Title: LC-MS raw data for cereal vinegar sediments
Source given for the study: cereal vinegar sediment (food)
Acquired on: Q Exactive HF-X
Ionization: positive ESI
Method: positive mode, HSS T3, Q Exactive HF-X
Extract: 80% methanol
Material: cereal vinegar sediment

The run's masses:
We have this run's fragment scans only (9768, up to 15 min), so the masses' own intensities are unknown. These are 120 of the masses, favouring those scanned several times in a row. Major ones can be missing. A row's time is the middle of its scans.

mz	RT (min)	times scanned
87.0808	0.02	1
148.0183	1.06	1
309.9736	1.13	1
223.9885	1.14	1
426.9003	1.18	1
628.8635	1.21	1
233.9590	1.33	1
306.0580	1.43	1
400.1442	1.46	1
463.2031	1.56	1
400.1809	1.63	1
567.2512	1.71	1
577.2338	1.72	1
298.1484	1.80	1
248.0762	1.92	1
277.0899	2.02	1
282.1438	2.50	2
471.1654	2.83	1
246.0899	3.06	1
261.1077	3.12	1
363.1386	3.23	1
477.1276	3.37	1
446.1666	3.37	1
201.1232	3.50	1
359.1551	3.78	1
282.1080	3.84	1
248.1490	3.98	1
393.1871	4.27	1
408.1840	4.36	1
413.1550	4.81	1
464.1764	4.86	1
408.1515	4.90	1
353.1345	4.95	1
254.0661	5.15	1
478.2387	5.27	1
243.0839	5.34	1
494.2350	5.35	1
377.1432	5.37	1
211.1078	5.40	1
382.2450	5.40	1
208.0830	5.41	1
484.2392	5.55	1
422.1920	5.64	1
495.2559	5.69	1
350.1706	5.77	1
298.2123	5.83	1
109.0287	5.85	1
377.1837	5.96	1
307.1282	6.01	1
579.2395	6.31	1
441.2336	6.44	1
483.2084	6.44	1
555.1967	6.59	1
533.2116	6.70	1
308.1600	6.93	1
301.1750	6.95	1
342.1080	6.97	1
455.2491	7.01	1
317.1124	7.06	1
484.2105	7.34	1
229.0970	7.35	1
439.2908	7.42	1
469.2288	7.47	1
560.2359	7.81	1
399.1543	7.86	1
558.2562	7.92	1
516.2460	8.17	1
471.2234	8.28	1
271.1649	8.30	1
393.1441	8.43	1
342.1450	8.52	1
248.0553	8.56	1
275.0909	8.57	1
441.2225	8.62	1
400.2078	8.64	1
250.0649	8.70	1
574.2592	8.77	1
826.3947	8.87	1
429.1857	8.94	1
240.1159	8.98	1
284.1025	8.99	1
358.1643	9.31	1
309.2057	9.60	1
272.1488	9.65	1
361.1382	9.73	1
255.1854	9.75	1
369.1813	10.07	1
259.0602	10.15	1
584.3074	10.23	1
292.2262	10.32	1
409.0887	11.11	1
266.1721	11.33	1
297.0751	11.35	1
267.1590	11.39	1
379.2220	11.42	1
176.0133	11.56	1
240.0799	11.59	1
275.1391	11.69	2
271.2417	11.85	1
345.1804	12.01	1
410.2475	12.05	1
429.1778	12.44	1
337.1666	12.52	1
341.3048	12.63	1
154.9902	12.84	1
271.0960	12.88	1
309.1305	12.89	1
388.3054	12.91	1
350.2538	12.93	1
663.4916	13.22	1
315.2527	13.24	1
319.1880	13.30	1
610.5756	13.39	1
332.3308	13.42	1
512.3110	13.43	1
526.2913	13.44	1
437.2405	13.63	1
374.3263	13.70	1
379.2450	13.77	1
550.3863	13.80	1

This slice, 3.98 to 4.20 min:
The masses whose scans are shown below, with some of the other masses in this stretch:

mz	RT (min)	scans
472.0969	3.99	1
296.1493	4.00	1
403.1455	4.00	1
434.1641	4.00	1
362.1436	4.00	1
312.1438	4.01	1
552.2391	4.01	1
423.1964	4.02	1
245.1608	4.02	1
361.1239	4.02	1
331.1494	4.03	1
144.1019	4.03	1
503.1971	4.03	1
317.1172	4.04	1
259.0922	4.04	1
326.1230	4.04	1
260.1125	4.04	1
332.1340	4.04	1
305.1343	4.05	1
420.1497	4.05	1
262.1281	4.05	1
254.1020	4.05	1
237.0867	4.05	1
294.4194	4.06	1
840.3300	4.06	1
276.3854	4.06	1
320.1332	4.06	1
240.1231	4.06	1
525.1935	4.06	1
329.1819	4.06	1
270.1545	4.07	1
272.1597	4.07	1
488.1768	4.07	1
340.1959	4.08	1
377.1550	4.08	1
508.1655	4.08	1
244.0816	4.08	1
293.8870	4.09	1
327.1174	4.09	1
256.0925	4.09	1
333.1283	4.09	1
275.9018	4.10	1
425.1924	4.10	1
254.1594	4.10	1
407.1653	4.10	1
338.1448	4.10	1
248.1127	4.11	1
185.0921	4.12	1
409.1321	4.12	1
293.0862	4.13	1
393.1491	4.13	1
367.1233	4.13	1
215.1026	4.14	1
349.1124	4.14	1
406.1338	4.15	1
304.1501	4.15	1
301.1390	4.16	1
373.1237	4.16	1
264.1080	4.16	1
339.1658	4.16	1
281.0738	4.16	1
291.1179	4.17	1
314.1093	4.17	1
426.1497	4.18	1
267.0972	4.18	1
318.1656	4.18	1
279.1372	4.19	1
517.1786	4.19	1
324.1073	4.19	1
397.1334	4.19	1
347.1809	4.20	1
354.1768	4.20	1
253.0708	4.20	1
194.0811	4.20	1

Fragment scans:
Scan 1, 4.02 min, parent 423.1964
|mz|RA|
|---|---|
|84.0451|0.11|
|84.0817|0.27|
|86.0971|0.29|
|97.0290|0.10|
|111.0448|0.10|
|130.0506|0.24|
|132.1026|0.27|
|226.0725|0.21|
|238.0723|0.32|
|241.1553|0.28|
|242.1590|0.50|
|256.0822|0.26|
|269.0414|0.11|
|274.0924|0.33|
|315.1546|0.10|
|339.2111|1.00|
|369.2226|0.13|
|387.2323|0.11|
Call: By mass alone: 132.1026 C6H14NO2+, 130.0506 C5H8NO3+, 97.0290 C5H5O2+, 86.0971 C5H12N+, 84.0451 C4H6NO+. Possible markers: 86.0971 (leucine or isoleucine immonium).

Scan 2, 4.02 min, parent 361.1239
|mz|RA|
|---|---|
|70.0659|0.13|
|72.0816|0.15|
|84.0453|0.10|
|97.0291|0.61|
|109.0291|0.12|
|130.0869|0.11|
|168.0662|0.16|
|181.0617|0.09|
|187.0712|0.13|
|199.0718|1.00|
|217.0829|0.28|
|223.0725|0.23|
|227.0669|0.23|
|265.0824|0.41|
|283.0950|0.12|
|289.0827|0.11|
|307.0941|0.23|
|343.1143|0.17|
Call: Ion C14H21N2O9+, likely [M+H]+ of C14H20N2O9; structure open.

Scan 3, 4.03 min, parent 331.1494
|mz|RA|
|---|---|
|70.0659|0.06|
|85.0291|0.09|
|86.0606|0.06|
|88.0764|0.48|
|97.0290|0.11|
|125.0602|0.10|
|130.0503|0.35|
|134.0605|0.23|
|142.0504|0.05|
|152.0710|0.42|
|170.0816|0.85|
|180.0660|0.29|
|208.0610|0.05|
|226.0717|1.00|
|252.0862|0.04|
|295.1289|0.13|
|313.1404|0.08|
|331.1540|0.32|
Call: Composition C14H23N2O7+; not identified further.

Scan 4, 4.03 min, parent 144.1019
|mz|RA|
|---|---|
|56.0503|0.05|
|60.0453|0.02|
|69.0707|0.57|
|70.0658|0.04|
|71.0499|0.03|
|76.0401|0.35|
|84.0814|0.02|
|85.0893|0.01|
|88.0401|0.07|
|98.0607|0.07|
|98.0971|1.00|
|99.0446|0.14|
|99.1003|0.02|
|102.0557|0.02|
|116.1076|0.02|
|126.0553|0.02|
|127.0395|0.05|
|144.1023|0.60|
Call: Composition C7H14NO2+; not identified further. Class: Carboxylic acids and derivatives.

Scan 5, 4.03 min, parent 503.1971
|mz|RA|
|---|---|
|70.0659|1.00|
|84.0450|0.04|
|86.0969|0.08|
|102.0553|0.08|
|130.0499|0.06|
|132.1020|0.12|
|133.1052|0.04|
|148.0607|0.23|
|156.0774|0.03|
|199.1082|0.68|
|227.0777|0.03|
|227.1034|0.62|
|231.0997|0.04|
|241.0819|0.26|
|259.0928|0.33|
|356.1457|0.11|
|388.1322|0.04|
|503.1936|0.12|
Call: Composition C20H31N4O11+; not identified further.

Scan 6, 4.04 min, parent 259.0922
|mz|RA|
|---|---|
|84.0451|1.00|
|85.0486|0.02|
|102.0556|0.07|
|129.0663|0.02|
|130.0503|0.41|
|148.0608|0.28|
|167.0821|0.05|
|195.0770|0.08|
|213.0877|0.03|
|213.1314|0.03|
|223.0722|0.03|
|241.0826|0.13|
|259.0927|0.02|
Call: Composition C10H15N2O6+; not identified further. Class: Carboxylic acids and derivatives.

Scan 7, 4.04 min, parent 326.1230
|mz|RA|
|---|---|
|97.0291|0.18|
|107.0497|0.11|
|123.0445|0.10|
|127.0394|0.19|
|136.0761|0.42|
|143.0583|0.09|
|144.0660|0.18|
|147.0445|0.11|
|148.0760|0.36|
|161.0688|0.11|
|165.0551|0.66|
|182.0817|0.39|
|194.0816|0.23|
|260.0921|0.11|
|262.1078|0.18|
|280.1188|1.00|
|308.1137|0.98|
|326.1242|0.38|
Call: Composition C15H20NO7+; not identified further. Class: Carboxylic acids and derivatives.

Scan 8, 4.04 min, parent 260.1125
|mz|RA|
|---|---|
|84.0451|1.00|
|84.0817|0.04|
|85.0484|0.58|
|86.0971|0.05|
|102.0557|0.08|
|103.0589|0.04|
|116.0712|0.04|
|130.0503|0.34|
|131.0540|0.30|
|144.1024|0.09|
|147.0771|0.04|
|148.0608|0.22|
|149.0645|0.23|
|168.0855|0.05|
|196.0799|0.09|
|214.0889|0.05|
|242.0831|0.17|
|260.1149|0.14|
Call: Ion C11H18NO6+, likely [M+H]+ of C11H17NO6; structure open.

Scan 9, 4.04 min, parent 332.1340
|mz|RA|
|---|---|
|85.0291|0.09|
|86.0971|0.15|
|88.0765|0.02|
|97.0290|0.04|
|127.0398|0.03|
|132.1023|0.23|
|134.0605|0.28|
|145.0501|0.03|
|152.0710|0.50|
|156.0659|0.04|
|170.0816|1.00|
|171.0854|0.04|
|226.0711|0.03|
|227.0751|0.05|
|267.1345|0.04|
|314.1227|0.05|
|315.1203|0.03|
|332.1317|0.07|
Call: Ion C14H22NO8+, likely [M+H]+ of C14H21NO8; structure open.

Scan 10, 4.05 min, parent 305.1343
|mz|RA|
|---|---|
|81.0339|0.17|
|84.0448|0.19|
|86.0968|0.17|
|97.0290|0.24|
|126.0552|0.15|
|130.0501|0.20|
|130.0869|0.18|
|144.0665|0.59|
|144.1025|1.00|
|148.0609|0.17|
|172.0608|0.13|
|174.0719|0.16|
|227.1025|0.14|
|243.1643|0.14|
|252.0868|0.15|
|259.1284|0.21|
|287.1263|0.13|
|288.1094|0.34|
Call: Composition C12H21N2O7+; not identified further. Another ion of the same compound would help confirm this.

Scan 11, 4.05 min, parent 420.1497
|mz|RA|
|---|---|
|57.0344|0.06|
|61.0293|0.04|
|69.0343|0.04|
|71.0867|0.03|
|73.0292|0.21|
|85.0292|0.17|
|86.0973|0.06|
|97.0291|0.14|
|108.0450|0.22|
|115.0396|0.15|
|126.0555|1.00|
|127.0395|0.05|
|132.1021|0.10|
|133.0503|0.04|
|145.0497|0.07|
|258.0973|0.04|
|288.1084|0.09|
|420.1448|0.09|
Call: Ion C17H26NO11+, likely [M+H]+ of C17H25NO11; structure open.

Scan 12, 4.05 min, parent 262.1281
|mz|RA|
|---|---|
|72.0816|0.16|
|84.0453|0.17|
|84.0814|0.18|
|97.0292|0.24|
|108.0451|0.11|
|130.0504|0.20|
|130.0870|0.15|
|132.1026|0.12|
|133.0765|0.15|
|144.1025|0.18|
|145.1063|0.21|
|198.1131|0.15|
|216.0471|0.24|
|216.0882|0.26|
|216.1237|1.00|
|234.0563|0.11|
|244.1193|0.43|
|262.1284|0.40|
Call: Composition C11H20NO6+; not identified further. Class: Carboxylic acids and derivatives.

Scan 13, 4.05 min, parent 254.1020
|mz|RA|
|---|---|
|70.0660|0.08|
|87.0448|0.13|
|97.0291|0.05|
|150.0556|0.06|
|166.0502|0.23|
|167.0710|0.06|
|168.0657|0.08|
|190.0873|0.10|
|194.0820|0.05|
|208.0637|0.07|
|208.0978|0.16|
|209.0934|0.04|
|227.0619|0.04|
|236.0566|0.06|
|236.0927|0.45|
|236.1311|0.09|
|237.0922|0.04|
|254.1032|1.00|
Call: Ion C12H16NO5+, likely [M+H]+ of C12H15NO5; structure open.
Ranked candidates for C12H15NO5 [M+H]+: 0.19 O=C(O)CCCN1C(=O)C2C3CCC(O3)C2C1=O | 0.81 none of these

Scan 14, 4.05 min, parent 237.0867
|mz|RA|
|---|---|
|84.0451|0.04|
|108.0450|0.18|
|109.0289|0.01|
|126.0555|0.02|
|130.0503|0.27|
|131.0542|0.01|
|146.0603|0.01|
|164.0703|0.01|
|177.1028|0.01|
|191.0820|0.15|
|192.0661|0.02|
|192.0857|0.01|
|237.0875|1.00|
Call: Ion C11H13N2O4+, likely [M+H]+ of C11H12N2O4; structure open. Class: Carboxylic acids and derivatives.

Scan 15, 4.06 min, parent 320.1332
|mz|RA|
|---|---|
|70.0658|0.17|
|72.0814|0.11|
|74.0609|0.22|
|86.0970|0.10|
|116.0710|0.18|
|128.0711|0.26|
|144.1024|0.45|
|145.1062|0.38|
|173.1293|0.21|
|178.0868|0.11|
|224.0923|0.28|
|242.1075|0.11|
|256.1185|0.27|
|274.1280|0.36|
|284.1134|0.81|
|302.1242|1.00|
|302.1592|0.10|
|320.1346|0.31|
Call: Composition C13H22NO8+; not identified further. Class: Carboxylic acids and derivatives.

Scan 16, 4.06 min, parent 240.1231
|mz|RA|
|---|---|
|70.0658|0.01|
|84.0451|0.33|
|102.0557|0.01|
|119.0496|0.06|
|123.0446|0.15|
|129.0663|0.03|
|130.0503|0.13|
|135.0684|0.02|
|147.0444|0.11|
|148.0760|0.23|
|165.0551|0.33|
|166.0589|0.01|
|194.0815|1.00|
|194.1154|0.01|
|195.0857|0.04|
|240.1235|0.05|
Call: Composition C12H18NO4+; not identified further. Class: Carboxylic acids and derivatives.

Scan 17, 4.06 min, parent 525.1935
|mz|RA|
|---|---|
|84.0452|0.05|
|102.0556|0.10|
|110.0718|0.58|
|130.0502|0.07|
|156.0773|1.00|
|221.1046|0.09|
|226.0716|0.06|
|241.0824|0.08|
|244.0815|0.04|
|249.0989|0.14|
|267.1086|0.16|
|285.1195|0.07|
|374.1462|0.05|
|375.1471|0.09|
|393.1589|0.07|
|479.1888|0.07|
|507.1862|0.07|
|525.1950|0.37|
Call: Composition C21H29N6O10+; not identified further. Class: Polypeptides.

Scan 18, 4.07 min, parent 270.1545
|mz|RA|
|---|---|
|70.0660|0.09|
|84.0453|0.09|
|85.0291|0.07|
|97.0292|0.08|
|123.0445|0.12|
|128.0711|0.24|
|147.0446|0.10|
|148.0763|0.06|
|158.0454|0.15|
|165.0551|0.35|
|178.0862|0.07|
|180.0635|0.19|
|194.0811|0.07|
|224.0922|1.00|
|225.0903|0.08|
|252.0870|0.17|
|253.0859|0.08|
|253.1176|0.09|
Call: By mass alone: 128.0711 C6H10NO2+, 123.0445 C7H7O2+, 97.0292 C5H5O2+, 85.0291 C4H5O2+.

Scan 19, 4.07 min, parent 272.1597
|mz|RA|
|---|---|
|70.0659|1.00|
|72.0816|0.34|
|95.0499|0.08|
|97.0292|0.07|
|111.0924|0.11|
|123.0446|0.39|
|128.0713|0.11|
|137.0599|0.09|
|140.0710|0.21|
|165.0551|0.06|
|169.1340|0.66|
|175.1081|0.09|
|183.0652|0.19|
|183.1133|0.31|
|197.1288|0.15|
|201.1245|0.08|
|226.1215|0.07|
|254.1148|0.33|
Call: Mass differences fit C2H5NO2 to 197.1288. By mass alone: 169.1340 C9H17N2O+, 140.0710 C7H10NO2+, 123.0446 C7H7O2+, 72.0816 C4H10N+, 70.0659 C4H8N+. Possible markers: 70.0659 (proline immonium).

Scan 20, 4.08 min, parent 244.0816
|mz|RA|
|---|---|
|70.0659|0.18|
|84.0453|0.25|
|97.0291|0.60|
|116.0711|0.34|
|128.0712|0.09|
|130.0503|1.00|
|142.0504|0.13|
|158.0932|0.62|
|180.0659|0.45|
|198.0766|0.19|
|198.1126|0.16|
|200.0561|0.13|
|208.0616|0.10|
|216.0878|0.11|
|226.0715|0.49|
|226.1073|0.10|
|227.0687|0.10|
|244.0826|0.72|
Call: Ion C10H14NO6+, likely [M+H]+ of C10H13NO6; structure open. Class: Carboxylic acids and derivatives.

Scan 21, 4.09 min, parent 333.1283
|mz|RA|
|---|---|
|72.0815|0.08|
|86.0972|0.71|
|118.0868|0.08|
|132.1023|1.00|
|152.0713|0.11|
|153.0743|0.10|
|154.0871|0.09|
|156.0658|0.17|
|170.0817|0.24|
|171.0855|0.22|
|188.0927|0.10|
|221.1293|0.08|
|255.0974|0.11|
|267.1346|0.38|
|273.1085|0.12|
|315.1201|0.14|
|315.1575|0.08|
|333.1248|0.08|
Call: Mass differences fit H2O to 315.1201, C2H4O2 to 273.1085. Tentative composition C13H21N2O8+.

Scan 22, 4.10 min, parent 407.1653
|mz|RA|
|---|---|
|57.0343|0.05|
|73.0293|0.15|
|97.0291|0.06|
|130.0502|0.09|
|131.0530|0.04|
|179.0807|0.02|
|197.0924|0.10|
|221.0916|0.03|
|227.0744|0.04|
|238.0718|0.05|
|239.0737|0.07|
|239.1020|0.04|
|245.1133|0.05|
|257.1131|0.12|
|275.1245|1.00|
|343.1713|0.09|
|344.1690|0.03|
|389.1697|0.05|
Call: Ion C16H27N2O10+, likely [M+H]+ of C16H26N2O10; structure open.

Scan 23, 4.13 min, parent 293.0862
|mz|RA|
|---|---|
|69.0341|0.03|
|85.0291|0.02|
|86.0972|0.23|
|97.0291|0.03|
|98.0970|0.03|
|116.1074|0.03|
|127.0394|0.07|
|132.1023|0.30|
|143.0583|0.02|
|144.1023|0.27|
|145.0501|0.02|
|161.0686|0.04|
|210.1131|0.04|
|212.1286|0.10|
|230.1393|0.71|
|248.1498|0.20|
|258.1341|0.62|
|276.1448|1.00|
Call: By mass alone: 127.0394 C6H7O3+, 86.0972 C5H12N+. Possible markers: 86.0972 (leucine or isoleucine immonium).

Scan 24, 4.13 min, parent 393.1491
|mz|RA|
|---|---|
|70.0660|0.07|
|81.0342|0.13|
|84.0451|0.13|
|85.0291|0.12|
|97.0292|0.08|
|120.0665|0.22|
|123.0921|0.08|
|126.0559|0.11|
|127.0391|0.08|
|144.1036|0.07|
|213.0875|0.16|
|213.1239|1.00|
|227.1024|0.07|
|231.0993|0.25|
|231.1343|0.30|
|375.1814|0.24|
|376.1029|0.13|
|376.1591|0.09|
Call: Mass differences fit C6H12O6 to 213.0875. By mass alone: 126.0559 C6H8NO2+, 120.0665 C4H10NO3+, 85.0291 C4H5O2+, 84.0451 C4H6NO+, 81.0342 C5H5O+.

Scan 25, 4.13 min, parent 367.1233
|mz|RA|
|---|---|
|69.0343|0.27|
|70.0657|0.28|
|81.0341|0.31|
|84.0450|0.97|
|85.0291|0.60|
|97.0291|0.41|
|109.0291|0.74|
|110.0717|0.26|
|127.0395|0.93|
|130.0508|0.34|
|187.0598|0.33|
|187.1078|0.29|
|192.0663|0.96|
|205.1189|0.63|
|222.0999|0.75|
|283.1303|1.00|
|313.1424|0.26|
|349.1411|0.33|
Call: Mass differences fit C6H12O6 to 187.0598. By mass alone: 127.0395 C6H7O3+, 109.0291 C6H5O2+, 97.0291 C5H5O2+, 85.0291 C4H5O2+, 84.0450 C4H6NO+. Possible markers: 84.0450 (glutamate or glutamine fragment).

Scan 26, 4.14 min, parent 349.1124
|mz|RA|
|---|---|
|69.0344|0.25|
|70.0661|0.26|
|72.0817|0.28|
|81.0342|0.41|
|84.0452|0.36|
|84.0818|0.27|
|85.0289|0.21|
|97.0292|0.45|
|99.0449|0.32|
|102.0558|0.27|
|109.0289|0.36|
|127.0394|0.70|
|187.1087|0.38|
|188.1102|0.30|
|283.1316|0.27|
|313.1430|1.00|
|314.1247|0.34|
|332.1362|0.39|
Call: By mass alone: 127.0394 C6H7O3+, 109.0289 C6H5O2+, 97.0292 C5H5O2+, 84.0452 C4H6NO+, 81.0342 C5H5O+. Possible markers: 84.0452 (glutamate or glutamine fragment).

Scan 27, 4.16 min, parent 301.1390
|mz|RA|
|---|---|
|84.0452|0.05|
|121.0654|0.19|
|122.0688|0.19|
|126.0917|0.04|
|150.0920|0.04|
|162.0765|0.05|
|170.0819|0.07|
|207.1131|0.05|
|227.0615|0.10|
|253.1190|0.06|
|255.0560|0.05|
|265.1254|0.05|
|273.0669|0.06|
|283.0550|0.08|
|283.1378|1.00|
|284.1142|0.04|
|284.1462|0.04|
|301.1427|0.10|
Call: Composition C13H21N2O6+; not identified further. Another ion of the same compound would help confirm this. Much of the strong signal is not assigned to this ion.

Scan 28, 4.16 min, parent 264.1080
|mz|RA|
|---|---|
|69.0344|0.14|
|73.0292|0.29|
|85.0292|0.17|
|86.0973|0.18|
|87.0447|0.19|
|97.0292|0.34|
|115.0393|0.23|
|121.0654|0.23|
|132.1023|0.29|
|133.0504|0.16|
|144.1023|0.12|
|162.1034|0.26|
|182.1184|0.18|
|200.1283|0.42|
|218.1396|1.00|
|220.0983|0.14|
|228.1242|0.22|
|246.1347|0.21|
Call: Tentative composition C10H18NO7+. Another ion of the same compound would help confirm this.

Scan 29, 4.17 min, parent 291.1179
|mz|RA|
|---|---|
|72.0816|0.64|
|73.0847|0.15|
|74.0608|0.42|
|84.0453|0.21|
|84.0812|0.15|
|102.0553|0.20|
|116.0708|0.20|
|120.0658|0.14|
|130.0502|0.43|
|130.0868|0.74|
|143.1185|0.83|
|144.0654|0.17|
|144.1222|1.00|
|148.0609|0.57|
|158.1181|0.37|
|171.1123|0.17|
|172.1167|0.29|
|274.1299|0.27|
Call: By mass alone: 148.0609 C5H10NO4+, 143.1185 C7H15N2O+, 130.0868 C6H12NO2+, 130.0502 C5H8NO3+, 74.0608 C3H8NO+.

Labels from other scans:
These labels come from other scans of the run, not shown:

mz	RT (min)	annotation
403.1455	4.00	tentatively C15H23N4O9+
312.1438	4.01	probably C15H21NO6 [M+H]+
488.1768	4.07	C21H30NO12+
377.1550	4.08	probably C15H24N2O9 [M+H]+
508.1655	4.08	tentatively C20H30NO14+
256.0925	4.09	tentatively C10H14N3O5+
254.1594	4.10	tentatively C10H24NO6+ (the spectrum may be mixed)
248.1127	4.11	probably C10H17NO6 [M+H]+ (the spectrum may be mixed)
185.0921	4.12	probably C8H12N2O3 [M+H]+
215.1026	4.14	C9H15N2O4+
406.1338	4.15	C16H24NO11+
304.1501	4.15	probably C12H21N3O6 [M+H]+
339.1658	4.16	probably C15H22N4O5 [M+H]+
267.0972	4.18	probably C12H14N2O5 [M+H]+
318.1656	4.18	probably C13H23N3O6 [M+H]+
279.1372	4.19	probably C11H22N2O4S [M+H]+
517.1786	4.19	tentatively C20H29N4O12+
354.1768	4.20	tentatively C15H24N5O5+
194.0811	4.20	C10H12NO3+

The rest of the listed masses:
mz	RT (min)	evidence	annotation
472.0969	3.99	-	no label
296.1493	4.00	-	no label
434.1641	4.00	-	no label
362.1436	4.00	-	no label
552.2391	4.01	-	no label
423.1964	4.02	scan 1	no label
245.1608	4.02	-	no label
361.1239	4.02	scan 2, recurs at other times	probably C14H20N2O9 [M+H]+ (perhaps background, or a peak's tail)
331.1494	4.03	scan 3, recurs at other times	C14H23N2O7+ (perhaps background, or a peak's tail)
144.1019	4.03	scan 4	C7H14NO2+
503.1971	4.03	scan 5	C20H31N4O11+
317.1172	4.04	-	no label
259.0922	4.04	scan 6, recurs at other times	C10H15N2O6+ (perhaps background, or a peak's tail)
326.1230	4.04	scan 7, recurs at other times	C15H20NO7+ (perhaps background, or a peak's tail)
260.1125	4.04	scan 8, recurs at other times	probably C11H17NO6 [M+H]+ (perhaps background, or a peak's tail)
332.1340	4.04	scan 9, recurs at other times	probably C14H21NO8 [M+H]+ (perhaps background, or a peak's tail)
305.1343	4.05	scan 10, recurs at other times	probably C12H21N2O7+ (perhaps background, or a peak's tail)
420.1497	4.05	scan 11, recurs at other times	probably C17H25NO11 [M+H]+ (perhaps background, or a peak's tail)
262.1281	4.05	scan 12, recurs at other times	C11H20NO6+ (perhaps background, or a peak's tail)
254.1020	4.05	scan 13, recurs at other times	probably C12H15NO5 [M+H]+ (perhaps background, or a peak's tail)
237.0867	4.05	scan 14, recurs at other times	probably C11H12N2O4 [M+H]+ (perhaps background, or a peak's tail)
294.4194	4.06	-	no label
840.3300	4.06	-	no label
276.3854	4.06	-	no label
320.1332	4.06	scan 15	C13H22NO8+
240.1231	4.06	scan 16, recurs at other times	C12H18NO4+ (perhaps background, or a peak's tail)
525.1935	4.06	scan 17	C21H29N6O10+
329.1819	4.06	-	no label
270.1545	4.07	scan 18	no label
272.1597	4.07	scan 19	no label
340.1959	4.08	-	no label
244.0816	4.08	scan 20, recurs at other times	probably C10H13NO6 [M+H]+ (perhaps background, or a peak's tail)
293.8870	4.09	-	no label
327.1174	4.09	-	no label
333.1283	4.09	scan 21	tentatively C13H21N2O8+
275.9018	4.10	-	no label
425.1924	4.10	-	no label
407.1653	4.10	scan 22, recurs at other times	probably C16H26N2O10 [M+H]+ (perhaps background, or a peak's tail)
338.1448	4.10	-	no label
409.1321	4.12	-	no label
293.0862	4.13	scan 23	no label
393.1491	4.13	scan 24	no label
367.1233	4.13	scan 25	no label
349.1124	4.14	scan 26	no label
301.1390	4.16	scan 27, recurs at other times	probably C13H21N2O6+ (the spectrum may be mixed) (perhaps background, or a peak's tail)
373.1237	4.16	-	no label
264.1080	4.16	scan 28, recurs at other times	tentatively C10H18NO7+ (perhaps background, or a peak's tail)
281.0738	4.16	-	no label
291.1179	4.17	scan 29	no label
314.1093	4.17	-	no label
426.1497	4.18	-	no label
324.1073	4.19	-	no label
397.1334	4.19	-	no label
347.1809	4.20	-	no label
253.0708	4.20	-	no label